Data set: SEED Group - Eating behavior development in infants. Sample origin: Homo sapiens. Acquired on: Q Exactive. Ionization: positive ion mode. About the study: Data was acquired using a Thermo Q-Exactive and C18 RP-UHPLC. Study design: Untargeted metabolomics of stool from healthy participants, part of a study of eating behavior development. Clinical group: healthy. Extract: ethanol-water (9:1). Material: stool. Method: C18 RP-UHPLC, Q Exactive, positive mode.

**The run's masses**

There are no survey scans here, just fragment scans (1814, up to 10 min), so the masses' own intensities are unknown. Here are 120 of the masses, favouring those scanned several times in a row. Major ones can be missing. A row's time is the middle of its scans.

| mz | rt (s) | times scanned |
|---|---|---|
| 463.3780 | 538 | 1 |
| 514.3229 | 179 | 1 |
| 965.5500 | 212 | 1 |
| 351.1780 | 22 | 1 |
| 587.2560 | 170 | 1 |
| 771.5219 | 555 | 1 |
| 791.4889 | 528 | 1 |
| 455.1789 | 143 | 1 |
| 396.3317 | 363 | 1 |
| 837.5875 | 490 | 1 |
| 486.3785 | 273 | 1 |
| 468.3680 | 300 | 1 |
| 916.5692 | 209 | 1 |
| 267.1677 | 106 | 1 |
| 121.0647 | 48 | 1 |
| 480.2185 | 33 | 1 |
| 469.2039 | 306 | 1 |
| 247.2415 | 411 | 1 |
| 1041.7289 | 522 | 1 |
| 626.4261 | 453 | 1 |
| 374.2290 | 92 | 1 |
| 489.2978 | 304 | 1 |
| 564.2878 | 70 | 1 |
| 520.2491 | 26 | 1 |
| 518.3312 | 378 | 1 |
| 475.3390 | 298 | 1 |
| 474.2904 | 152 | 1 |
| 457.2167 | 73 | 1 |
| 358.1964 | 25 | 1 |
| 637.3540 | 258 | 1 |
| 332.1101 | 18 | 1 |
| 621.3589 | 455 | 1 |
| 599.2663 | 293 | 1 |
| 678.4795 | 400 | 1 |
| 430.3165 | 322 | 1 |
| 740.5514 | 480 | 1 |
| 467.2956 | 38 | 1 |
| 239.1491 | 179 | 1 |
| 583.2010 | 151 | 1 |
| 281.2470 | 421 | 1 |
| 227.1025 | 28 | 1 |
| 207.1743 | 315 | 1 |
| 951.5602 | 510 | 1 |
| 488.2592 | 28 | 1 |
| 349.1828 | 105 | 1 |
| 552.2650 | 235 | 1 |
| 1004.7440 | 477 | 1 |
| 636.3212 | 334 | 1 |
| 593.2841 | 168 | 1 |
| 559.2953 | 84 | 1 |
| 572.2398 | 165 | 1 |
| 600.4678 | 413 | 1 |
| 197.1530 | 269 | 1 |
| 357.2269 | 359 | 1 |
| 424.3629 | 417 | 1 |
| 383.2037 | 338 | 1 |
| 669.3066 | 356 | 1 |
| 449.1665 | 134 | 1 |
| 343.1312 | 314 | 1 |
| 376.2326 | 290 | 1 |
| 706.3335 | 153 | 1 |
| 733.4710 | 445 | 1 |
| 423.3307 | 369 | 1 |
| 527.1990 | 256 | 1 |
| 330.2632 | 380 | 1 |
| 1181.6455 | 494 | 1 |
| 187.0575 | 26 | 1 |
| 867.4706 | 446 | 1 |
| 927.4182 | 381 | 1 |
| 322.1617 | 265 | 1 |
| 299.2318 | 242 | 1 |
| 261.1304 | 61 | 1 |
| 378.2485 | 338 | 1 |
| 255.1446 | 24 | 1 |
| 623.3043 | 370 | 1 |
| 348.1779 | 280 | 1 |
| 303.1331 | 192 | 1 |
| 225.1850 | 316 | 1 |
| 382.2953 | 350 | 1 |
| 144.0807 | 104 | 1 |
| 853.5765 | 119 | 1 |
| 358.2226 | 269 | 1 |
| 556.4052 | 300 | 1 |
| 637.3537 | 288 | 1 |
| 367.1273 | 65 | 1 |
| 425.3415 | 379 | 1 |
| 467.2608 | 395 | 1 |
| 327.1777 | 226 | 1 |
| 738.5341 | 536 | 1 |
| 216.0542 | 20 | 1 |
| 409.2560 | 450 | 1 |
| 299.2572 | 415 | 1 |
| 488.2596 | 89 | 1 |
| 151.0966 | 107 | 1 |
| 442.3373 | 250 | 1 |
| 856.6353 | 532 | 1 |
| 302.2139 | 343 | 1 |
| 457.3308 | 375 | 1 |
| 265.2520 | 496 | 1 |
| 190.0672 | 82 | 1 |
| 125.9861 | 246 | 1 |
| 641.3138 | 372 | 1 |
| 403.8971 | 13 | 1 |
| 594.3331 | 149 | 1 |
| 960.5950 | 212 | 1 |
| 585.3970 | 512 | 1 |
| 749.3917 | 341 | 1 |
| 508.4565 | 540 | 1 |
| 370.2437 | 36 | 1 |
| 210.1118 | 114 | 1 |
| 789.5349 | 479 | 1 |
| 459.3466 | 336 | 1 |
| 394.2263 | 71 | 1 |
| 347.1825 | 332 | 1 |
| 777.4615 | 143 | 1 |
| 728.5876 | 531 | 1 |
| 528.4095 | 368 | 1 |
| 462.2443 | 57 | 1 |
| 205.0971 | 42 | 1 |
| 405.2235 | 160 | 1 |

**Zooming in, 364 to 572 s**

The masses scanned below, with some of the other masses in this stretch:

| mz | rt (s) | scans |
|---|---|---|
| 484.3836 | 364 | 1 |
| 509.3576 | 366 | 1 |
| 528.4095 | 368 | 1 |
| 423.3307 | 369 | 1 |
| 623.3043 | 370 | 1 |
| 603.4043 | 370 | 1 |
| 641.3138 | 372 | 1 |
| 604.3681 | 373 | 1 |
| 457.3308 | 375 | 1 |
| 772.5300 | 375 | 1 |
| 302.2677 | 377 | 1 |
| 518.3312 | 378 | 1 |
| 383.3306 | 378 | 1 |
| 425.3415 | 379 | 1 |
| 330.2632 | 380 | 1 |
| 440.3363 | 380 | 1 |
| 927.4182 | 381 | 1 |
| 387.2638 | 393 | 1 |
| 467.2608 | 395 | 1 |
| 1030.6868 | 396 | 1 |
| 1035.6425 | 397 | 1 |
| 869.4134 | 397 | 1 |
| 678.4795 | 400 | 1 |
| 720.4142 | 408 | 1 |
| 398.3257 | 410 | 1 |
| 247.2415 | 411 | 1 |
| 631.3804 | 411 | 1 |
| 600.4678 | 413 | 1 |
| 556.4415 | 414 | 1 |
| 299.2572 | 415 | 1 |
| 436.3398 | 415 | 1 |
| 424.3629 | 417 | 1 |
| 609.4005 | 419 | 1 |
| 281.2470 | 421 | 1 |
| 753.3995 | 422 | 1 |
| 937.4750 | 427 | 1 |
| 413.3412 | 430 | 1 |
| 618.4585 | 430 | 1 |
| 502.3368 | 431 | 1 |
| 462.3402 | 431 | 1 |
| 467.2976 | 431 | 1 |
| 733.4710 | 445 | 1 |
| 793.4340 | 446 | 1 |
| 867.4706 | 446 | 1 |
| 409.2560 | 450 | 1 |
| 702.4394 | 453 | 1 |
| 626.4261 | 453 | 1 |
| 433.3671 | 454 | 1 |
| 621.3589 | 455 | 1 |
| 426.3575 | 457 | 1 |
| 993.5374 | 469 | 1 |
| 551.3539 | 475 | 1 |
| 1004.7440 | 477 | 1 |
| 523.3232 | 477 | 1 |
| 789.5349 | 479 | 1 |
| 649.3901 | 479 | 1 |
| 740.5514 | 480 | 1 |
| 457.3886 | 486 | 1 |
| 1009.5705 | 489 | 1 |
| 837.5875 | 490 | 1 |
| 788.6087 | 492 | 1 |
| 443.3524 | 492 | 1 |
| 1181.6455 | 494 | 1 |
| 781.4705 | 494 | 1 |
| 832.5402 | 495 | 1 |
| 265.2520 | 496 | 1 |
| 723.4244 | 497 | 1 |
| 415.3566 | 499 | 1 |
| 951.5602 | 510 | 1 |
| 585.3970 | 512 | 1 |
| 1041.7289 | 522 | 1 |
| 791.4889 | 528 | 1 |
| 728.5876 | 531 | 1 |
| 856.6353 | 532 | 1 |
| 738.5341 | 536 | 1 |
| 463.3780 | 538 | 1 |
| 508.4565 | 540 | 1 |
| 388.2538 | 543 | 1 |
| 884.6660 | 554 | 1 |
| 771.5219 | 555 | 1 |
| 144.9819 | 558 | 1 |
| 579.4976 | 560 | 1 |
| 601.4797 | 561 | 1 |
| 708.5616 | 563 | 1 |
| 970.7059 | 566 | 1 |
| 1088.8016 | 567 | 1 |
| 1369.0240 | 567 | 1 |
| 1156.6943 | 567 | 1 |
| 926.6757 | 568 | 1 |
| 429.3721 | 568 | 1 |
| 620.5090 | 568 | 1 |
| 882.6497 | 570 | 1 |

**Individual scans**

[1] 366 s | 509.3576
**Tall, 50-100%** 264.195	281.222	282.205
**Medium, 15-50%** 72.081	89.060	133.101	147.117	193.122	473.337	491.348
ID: Likely formula C28H48N2O6 ([M+H]+, ion C28H49N2O6+).
Peak formulas, by exact mass:
m/z 72.081 C4H10N+
m/z 147.117 C11H15+
m/z 193.122 C12H17O2+
m/z 264.195 C16H26NO2+
m/z 281.222 C16H29N2O2+
m/z 282.205 C16H28NO3+
m/z 473.337 C28H45N2O4+ (2 H2O lost)
m/z 491.348 C28H47N2O5+ (H2O lost)

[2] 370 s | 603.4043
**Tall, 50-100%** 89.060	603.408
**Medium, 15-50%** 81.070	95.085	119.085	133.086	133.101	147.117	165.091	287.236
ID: Small ions: 147.117 C11H15+, 119.085 C9H11+, 95.085 C7H11+, 89.060 C4H9O2+, 81.070 C6H9+. Often a marker: 89.060 (polyethylene glycol unit); isomers are possible.

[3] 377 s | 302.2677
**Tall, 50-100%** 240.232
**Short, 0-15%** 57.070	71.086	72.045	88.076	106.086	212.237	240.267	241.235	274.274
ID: Likely formula C17H35NO3 ([M+H]+, ion C17H36NO3+).
Peak formulas, by exact mass:
m/z 57.070 C4H9+
m/z 72.045 C3H6NO+
m/z 212.237 C14H30N+ (C3H6O3 lost)
m/z 240.232 C15H30NO+ (C2H6O2 lost)
m/z 274.274 C16H36NO2+ (CO lost)

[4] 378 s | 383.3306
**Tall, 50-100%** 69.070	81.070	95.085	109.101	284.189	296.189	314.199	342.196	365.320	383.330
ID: Composition C27H43O+; not identified further. Likely class: Steroids and steroid derivatives.
Peak formulas, by exact mass:
m/z 69.070 C5H9+
m/z 81.070 C6H9+
m/z 95.085 C7H11+
m/z 109.101 C8H13+
m/z 365.320 C27H41+ (H2O lost)
m/z 383.330 C27H43O+ (precursor)
Chance of each structure for C27H42O [M+H]+:
C=C(C)C=CCC(C)C1CCC2C3CC=C4CC(O)CCC4(C)C3CCC12C (in silico): 0.14
something else: 0.86

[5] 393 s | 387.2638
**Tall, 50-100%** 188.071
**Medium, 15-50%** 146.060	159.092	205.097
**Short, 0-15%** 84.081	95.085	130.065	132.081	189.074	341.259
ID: C23H34N2O3, seen as [M+H]+. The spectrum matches N-Lauroyl Tryptophan, c12ccccc1[nH]cc2CC(NC(=O)CCCCCCCCCCC)C(=O)O (MSI level 2). The spectrum does not place double bonds or branches.
Peak formulas, by exact mass:
m/z 95.085 C7H11+
m/z 130.065 C9H8N+
m/z 132.081 C9H10N+
m/z 146.060 C9H8NO+
m/z 159.092 C10H11N2+
m/z 188.071 C11H10NO2+
m/z 205.097 C11H13N2O2+
m/z 341.259 C22H33N2O+ (CH2O2 lost)

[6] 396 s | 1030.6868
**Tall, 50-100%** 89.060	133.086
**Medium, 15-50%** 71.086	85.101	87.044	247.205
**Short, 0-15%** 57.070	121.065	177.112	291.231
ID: [M+NH4]+ of C51H96O19, probably CCCCCCCCCc1ccc(OCCOCCOCCOCCOCCOCCOCCOCCOCCOCCOCCOCCOCCOCCOCCOCCOCCOCCO)cc1.
Peak formulas, by exact mass:
m/z 57.070 C4H9+ (*CCCC)
m/z 71.086 C5H11+ (*CCCCC)
m/z 85.101 C6H13+ (*CCCCCC)
m/z 87.044 C4H7O2+
m/z 89.060 C4H9O2+ (*CCOCCO)
m/z 121.065 C8H9O+
m/z 177.112 C8H17O4+ (*CCOCCOCCOCCO)
m/z 247.205 C17H27O+ (*CCOc1ccc(CCCCCCCCC)cc1)
m/z 291.231 C19H31O2+ (*CCOCCOc1ccc(CCCCCCCCC)cc1)
Chance of each structure for C51H96O19 [M+NH4]+:
CCCCCCCCCc1ccc(OCCOCCOCCOCCOCCOCCOCCOCCOCCOCCOCCOCCOCCOCCOCCOCCOCCOCCO)cc1: 0.74
something else: 0.26

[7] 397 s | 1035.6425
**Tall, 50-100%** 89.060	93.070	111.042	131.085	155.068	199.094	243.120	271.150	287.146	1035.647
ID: Appears at about the same time as scan 6, and together they fit one molecule, C51H96O19, as [M+NH4]+ there and [M+Na]+ here. Going by this scan only: Small ions: 131.085 C10H11+, 93.070 C7H9+, 89.060 C4H9O2+. Often a marker: 89.060 (polyethylene glycol unit); isomers are possible.

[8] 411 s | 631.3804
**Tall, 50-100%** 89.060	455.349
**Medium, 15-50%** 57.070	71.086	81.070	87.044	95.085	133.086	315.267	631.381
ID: Likely formula C34H56O9 ([M+Na]+, ion C34H56NaO9+).
Peak formulas, by exact mass:
m/z 57.070 C4H9+
m/z 71.086 C5H11+
m/z 81.070 C6H9+
m/z 87.044 C4H7O2+
m/z 95.085 C7H11+
m/z 315.267 C22H35O+
m/z 455.349 C28H48NaO3+
m/z 631.381 C34H56NaO9+ (precursor)

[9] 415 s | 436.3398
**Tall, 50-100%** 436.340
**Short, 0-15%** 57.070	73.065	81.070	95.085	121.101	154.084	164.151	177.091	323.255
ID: Likely formula C24H47NO4 ([M+Na]+, ion C24H47NNaO4+).
Peak formulas, by exact mass:
m/z 57.070 C4H9+
m/z 73.065 C4H9O+
m/z 81.070 C6H9+
m/z 95.085 C7H11+
m/z 121.101 C9H13+
m/z 154.084 C6H13NNaO2+
m/z 177.091 C11H13O2+
m/z 323.255 C18H36NaO3+
m/z 436.340 C24H47NNaO4+ (precursor)

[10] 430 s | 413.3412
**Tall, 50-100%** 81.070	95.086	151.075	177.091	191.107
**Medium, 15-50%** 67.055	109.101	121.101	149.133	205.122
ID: Ion formula probably C28H45O2+.
Peak formulas, by exact mass:
m/z 67.055 C5H7+
m/z 81.070 C6H9+
m/z 95.086 C7H11+
m/z 109.101 C8H13+
m/z 121.101 C9H13+
m/z 149.133 C11H17+
m/z 151.075 C9H11O2+
m/z 177.091 C11H13O2+
m/z 191.107 C12H15O2+
m/z 205.122 C13H17O2+

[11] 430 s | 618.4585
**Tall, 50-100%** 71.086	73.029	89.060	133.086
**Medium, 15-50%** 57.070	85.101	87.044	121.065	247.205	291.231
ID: Likely formula C33H60O9 ([M+NH4]+, ion C33H64NO9+).
Peak formulas, by exact mass:
m/z 57.070 C4H9+
m/z 71.086 C5H11+
m/z 73.029 C3H5O2+
m/z 85.101 C6H13+
m/z 87.044 C4H7O2+
m/z 121.065 C8H9O+
m/z 247.205 C17H27O+
m/z 291.231 C19H31O2+

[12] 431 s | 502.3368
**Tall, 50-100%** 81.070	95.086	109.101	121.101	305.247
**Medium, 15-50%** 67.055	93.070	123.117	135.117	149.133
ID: Likely formula C26H44O8 ([M+NH4]+, ion C26H48NO8+).
Peak formulas, by exact mass:
m/z 67.055 C5H7+
m/z 81.070 C6H9+
m/z 93.070 C7H9+
m/z 95.086 C7H11+
m/z 109.101 C8H13+
m/z 121.101 C9H13+
m/z 123.117 C9H15+
m/z 135.117 C10H15+
m/z 149.133 C11H17+
m/z 305.247 C20H33O2+

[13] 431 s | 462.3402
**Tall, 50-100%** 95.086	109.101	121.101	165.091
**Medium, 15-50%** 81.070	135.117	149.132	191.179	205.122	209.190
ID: Likely formula C24H44O7 ([M+NH4]+, ion C24H48NO7+).
Peak formulas, by exact mass:
m/z 81.070 C6H9+
m/z 95.086 C7H11+
m/z 109.101 C8H13+
m/z 121.101 C9H13+
m/z 135.117 C10H15+
m/z 149.132 C11H17+
m/z 165.091 C10H13O2+
m/z 191.179 C14H23+
m/z 205.122 C13H17O2+
m/z 209.190 C14H25O+

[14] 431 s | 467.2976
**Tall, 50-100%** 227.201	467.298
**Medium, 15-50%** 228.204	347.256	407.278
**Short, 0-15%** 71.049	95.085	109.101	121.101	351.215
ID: Likely formula C24H44O7 ([M+Na]+, ion C24H44NaO7+).
Peak formulas, by exact mass:
m/z 71.049 C4H7O+
m/z 95.085 C7H11+
m/z 109.101 C8H13+
m/z 121.101 C9H13+
m/z 227.201 C14H27O2+
m/z 351.215 C18H32NaO5+
m/z 467.298 C24H44NaO7+ (precursor)

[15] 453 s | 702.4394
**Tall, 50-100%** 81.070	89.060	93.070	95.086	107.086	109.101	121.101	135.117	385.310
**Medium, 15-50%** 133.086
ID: Best formula C36H60O12 as [M+NH4]+; not identified further.
Peak formulas, by exact mass:
m/z 81.070 C6H9+
m/z 89.060 C4H9O2+
m/z 93.070 C7H9+
m/z 95.086 C7H11+
m/z 107.086 C8H11+
m/z 109.101 C8H13+
m/z 121.101 C9H13+
m/z 135.117 C10H15+
m/z 385.310 C26H41O2+

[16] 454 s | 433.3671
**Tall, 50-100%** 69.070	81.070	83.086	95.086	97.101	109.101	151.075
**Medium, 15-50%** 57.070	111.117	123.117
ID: Likely formula C28H48O3 ([M+H]+, ion C28H49O3+).
Peak formulas, by exact mass:
m/z 57.070 C4H9+
m/z 69.070 C5H9+
m/z 81.070 C6H9+
m/z 83.086 C6H11+
m/z 95.086 C7H11+
m/z 97.101 C7H13+
m/z 109.101 C8H13+
m/z 111.117 C8H15+
m/z 123.117 C9H15+
m/z 151.075 C9H11O2+
Chance of each structure for C28H48O3 [M+H]+:
13'-Hydroxy-gamma-tocopherol, Cc1c(O)cc2c(c1C)OC(C)(CCCC(C)CCCC(C)CCCC(C)CO)CC2: 0.08
Cc1cc(O)c(C)c2c1OC(C)(CCCC(C)CCCC(C)CCCC(C)CO)CC2 (in silico): 0.03
something else: 0.89

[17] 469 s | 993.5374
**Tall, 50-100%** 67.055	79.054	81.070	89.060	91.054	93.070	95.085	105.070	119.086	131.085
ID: Ion C52H81O18+; neutral C52H80O18, RDBE 13; structure open.
Peak formulas, by exact mass:
m/z 67.055 C5H7+
m/z 79.054 C6H7+
m/z 81.070 C6H9+
m/z 89.060 C4H9O2+
m/z 91.054 C7H7+
m/z 93.070 C7H9+
m/z 95.085 C7H11+
m/z 105.070 C8H9+
m/z 119.086 C9H11+
m/z 131.085 C10H11+

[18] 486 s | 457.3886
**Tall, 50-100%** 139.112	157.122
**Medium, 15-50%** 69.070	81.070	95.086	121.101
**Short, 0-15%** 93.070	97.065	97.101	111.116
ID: Ion formula probably C27H53O5+.
Peak formulas, by exact mass:
m/z 69.070 C5H9+
m/z 81.070 C6H9+
m/z 93.070 C7H9+
m/z 95.086 C7H11+
m/z 97.065 C6H9O+
m/z 97.101 C7H13+
m/z 111.116 C8H15+
m/z 121.101 C9H13+
m/z 139.112 C9H15O+
m/z 157.122 C9H17O2+

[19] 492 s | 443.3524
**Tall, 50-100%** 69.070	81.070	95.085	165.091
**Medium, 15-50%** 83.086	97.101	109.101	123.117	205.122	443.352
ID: Level 3: related to FA 22:1, with +C7H4O (+104.0262 Da). Ion C29H47O3+, neutral C29H46O3. The formula is firmer than the structure.
Peak formulas, by exact mass:
m/z 69.070 C5H9+
m/z 81.070 C6H9+
m/z 83.086 C6H11+
m/z 95.085 C7H11+
m/z 97.101 C7H13+
m/z 109.101 C8H13+
m/z 123.117 C9H15+
m/z 443.352 C29H47O3+ (precursor)

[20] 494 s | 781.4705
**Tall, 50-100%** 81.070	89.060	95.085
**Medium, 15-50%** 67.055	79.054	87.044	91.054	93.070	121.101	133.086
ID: Level 4: C42H69O13+.
Peak formulas, by exact mass:
m/z 67.055 C5H7+
m/z 79.054 C6H7+
m/z 81.070 C6H9+
m/z 87.044 C4H7O2+
m/z 89.060 C4H9O2+
m/z 91.054 C7H7+
m/z 93.070 C7H9+
m/z 95.085 C7H11+
m/z 121.101 C9H13+

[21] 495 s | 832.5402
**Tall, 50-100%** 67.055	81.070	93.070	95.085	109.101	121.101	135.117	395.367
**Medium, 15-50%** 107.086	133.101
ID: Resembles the [M+NH4]+ spectrum of 26-(Hexopyranosyloxy)-1,21-dihydroxy-9,19-cyclolanost-24-en-3-yl hexopyranoside (CC(=CCCC(CO)C1CCC2(C)C3CCC4C(C)(C)C(OC5OC(CO)C(O)C(O)C5O)CC(O)C45CC35CCC12C)COC1OC(CO)C(O)C(O)C1O, m/z 816.5104); the precursor differs by +CH4. Ion C43H78NO14+, neutral C43H74O14. The link is tentative.
Peak formulas, by exact mass:
m/z 67.055 C5H7+
m/z 81.070 C6H9+
m/z 93.070 C7H9+
m/z 95.085 C7H11+
m/z 107.086 C8H11+
m/z 109.101 C8H13+
m/z 121.101 C9H13+
m/z 135.117 C10H15+

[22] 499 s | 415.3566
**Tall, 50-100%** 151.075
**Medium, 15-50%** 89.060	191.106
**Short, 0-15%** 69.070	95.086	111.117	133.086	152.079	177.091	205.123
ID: Ion formula probably C28H47O2+.
Peak formulas, by exact mass:
m/z 95.086 C7H11+
m/z 151.075 C9H11O2+
m/z 177.091 C11H13O2+
m/z 191.106 C12H15O2+
m/z 205.123 C13H17O2+
Chance of each structure for C28H46O2 [M+H]+:
CC(C)=CCCC(C)CCCC(C)CCCC1(C)CCc2cc(O)c(C)c(C)c2O1: 0.14
CC(C)=CCCC(C)CCCC(C)CCCC1(C)CCc2c(C)c(O)cc(C)c2O1: 0.13
something else: 0.73

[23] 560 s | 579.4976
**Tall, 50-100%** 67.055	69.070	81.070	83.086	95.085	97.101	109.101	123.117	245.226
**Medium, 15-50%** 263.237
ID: Ion formula probably C36H67O5+. This ion alone may not settle the call.
Peak formulas, by exact mass:
m/z 67.055 C5H7+
m/z 69.070 C5H9+
m/z 81.070 C6H9+
m/z 83.086 C6H11+
m/z 95.085 C7H11+
m/z 97.101 C7H13+
m/z 109.101 C8H13+
m/z 123.117 C9H15+
m/z 245.226 C18H29+
m/z 263.237 C18H31O+

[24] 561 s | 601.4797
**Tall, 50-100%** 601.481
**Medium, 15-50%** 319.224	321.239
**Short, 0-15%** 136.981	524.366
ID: Ion formula probably C36H66NaO5+.
Peak formulas, by exact mass:
m/z 319.224 C18H32NaO3+
m/z 321.239 C18H34NaO3+
m/z 601.481 C36H66NaO5+ (precursor)

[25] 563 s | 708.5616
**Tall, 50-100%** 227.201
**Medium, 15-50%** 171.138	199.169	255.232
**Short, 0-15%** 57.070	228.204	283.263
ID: Tentatively CCCCCCCCCCCC(=O)OCCOCCOCCOCCOCCOCCOCCOC(=O)CCCCCCCCCCC or a related isomer (C38H74O10, [M+NH4]+).
Peak formulas, by exact mass:
m/z 171.138 C10H19O2+
m/z 199.169 C12H23O2+
m/z 227.201 C14H27O2+
m/z 255.232 C16H31O2+
m/z 283.263 C18H35O2+

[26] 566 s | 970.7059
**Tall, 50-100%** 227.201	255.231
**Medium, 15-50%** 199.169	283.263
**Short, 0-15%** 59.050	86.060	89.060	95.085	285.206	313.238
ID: Small ions: 95.085 C7H11+, 89.060 C4H9O2+, 86.060 C4H8NO+, 59.050 C3H7O+.

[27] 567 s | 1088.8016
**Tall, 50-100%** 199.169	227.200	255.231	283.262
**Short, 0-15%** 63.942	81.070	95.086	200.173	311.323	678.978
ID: Ion formula probably C56H114NO18+.
Peak formulas, by exact mass:
m/z 81.070 C6H9+
m/z 95.086 C7H11+
m/z 199.169 C12H23O2+
m/z 227.200 C14H27O2+
m/z 255.231 C16H31O2+
m/z 283.262 C18H35O2+
Chance of each structure for C56H110O18 [M+NH4]+:
CCCCCCCCCCCCCC(=O)OCCOCCOCCOCCOCCOCCOCCOCCOCCOCCOCCOCCOCCOCCOCCOC(=O)CCCCCCCCCCC (in silico): 0.18
something else: 0.82

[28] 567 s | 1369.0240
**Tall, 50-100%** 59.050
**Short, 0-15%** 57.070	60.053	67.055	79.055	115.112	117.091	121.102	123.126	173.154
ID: Small ions: 173.154 C10H21O2+, 117.091 C6H13O2+, 115.112 C7H15O+, 59.050 C3H7O+.

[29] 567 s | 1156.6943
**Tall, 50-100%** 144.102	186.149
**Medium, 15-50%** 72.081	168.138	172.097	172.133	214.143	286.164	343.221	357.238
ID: Likely formula C56H94N6O18 ([M+NH4]+, ion C56H98N7O18+).
Peak formulas, by exact mass:
m/z 72.081 C4H10N+
m/z 144.102 C7H14NO2+
m/z 168.138 C10H18NO+
m/z 172.097 C8H14NO3+
m/z 172.133 C9H18NO2+
m/z 186.149 C10H20NO2+
m/z 214.143 C11H20NO3+
m/z 286.164 C14H24NO5+

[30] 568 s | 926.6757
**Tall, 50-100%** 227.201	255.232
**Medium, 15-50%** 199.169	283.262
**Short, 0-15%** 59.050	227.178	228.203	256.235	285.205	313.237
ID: Ion formula probably C48H96NO15+.
Peak formulas, by exact mass:
m/z 59.050 C3H7O+
m/z 199.169 C12H23O2+
m/z 227.201 C14H27O2+
m/z 255.232 C16H31O2+
m/z 283.262 C18H35O2+
m/z 285.205 C16H29O4+
m/z 313.237 C18H33O4+

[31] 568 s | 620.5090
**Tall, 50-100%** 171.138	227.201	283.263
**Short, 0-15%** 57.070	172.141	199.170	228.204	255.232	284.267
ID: Tentatively CCCCCCCCCCCCCCCC(=O)OCCOCCOCCOCCOCCOC(=O)CCCCCCC or a related isomer (C34H66O8, [M+NH4]+). Likely class: Fatty Acyls.
Peak formulas, by exact mass:
m/z 57.070 C4H9+
m/z 171.138 C10H19O2+
m/z 199.170 C12H23O2+
m/z 227.201 C14H27O2+
m/z 255.232 C16H31O2+
m/z 283.263 C18H35O2+

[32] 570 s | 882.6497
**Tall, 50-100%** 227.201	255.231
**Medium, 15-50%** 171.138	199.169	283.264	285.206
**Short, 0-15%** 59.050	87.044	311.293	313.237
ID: Small ions: 87.044 C4H7O2+, 59.050 C3H7O+.

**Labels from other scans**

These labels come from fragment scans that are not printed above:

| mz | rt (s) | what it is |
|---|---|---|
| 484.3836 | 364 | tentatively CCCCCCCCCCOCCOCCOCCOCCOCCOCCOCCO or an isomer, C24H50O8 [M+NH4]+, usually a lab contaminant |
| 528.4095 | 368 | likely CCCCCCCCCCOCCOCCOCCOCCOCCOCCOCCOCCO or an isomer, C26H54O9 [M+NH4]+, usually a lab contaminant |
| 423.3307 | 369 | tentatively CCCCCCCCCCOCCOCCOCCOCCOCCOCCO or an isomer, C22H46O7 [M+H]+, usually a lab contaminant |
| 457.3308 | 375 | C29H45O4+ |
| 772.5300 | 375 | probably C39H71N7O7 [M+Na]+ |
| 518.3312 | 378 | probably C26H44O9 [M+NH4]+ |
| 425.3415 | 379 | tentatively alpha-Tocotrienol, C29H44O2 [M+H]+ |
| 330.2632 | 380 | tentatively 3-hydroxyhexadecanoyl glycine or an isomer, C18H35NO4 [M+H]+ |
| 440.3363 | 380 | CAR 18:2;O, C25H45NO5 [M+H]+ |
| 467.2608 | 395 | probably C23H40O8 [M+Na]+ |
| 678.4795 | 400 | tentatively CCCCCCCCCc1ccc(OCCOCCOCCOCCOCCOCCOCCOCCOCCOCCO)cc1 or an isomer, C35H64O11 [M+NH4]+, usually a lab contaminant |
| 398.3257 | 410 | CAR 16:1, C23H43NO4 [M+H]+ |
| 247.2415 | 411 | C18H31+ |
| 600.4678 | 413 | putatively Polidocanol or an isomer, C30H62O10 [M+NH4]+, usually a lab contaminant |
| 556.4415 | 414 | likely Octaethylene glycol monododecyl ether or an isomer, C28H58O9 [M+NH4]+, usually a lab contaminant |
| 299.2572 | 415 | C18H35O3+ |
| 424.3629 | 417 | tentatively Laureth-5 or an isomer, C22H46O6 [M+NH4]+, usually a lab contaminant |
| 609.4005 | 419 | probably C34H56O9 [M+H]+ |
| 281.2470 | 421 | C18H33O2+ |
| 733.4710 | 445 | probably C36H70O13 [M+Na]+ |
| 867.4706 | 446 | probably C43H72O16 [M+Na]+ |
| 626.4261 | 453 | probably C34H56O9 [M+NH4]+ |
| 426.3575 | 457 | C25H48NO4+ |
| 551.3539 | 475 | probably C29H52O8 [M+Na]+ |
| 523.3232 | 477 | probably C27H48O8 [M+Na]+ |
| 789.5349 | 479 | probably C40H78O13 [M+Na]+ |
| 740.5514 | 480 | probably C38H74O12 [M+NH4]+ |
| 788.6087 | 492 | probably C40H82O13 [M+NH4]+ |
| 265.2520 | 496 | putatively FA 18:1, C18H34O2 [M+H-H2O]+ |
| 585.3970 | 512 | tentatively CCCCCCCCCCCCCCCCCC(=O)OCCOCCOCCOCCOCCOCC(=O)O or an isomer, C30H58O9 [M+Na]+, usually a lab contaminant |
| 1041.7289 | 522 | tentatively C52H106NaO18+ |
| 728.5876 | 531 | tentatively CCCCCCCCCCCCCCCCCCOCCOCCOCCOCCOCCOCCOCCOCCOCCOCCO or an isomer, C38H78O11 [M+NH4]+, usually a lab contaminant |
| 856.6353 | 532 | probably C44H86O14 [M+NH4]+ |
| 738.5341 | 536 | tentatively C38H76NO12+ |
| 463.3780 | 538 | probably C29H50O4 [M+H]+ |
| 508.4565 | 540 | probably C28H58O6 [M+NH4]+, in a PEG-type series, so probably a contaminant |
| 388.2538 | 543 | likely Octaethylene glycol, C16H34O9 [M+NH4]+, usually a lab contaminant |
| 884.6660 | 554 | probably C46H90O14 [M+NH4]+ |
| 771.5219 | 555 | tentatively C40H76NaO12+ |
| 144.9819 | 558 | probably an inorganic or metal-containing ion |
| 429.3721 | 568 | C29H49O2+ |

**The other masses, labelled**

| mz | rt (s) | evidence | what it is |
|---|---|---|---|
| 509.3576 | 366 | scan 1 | probably C28H48N2O6 [M+H]+ |
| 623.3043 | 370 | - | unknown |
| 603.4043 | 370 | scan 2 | unknown |
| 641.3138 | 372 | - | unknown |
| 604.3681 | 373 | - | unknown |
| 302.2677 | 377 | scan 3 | probably C17H35NO3 [M+H]+ |
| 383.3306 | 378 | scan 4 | C27H43O+ |
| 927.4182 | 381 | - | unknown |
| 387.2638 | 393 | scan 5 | putatively N-Lauroyl Tryptophan or an isomer, C23H34N2O3 [M+H]+ |
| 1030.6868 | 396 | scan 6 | likely CCCCCCCCCc1ccc(OCCOCCOCCOCCOCCOCCOCCOCCOCCOCCOCCOCCOCCOCCOCCOCCOCCOCCO)cc1, C51H96O19 [M+NH4]+, usually a lab contaminant |
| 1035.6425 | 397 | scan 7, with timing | probably [M+Na]+ of the molecule that gives 1030.6868 (C51H96O19), usually a lab contaminant |
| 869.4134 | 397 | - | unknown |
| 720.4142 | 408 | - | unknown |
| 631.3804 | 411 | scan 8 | probably C34H56O9 [M+Na]+ |
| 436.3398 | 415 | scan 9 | probably C24H47NO4 [M+Na]+ |
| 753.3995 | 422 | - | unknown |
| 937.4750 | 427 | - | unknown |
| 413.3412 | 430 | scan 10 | tentatively C28H45O2+ |
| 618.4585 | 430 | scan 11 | probably C33H60O9 [M+NH4]+ |
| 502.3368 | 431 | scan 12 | probably C26H44O8 [M+NH4]+ |
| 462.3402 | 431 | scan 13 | probably C24H44O7 [M+NH4]+ |
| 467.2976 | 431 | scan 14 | probably C24H44O7 [M+Na]+ |
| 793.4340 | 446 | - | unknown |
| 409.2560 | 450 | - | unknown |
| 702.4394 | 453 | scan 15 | probably C36H60O12 [M+NH4]+ |
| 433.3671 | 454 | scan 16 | probably C28H48O3 [M+H]+ |
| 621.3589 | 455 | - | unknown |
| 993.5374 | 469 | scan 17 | C52H81O18+ |
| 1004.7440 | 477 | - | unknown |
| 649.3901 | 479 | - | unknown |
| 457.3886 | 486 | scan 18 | tentatively C27H53O5+ |
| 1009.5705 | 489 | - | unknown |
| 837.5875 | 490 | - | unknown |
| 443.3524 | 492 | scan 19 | C29H47O3+ |
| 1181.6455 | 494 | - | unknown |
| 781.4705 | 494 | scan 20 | C42H69O13+ |
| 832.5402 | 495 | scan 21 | probably C43H74O14 [M+NH4]+ |
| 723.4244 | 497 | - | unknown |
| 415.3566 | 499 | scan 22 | tentatively C28H47O2+ |
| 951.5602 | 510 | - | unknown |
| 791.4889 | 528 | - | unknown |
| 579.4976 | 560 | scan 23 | tentatively C36H67O5+ |
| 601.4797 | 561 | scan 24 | tentatively C36H66NaO5+ |
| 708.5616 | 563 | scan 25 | tentatively CCCCCCCCCCCC(=O)OCCOCCOCCOCCOCCOCCOCCOC(=O)CCCCCCCCCCC or an isomer, C38H74O10 [M+NH4]+, usually a lab contaminant |
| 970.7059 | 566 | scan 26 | unknown |
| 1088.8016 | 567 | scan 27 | tentatively C56H114NO18+ |
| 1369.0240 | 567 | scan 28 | unknown |
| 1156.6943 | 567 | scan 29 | probably C56H94N6O18 [M+NH4]+ |
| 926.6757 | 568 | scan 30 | tentatively C48H96NO15+ |
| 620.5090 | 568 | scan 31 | tentatively CCCCCCCCCCCCCCCC(=O)OCCOCCOCCOCCOCCOC(=O)CCCCCCC or an isomer, C34H66O8 [M+NH4]+, usually a lab contaminant |
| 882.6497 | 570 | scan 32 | unknown |

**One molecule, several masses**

- At 396 s, 2 masses probably come from one molecule, likely CCCCCCCCCc1ccc(OCCOCCOCCOCCOCCOCCOCCOCCOCCOCCOCCOCCOCCOCCOCCOCCOCCOCCO)cc1 (C51H96O19), usually a lab contaminant: 1030.6868 [M+NH4]+ and 1035.6425 [M+Na]+.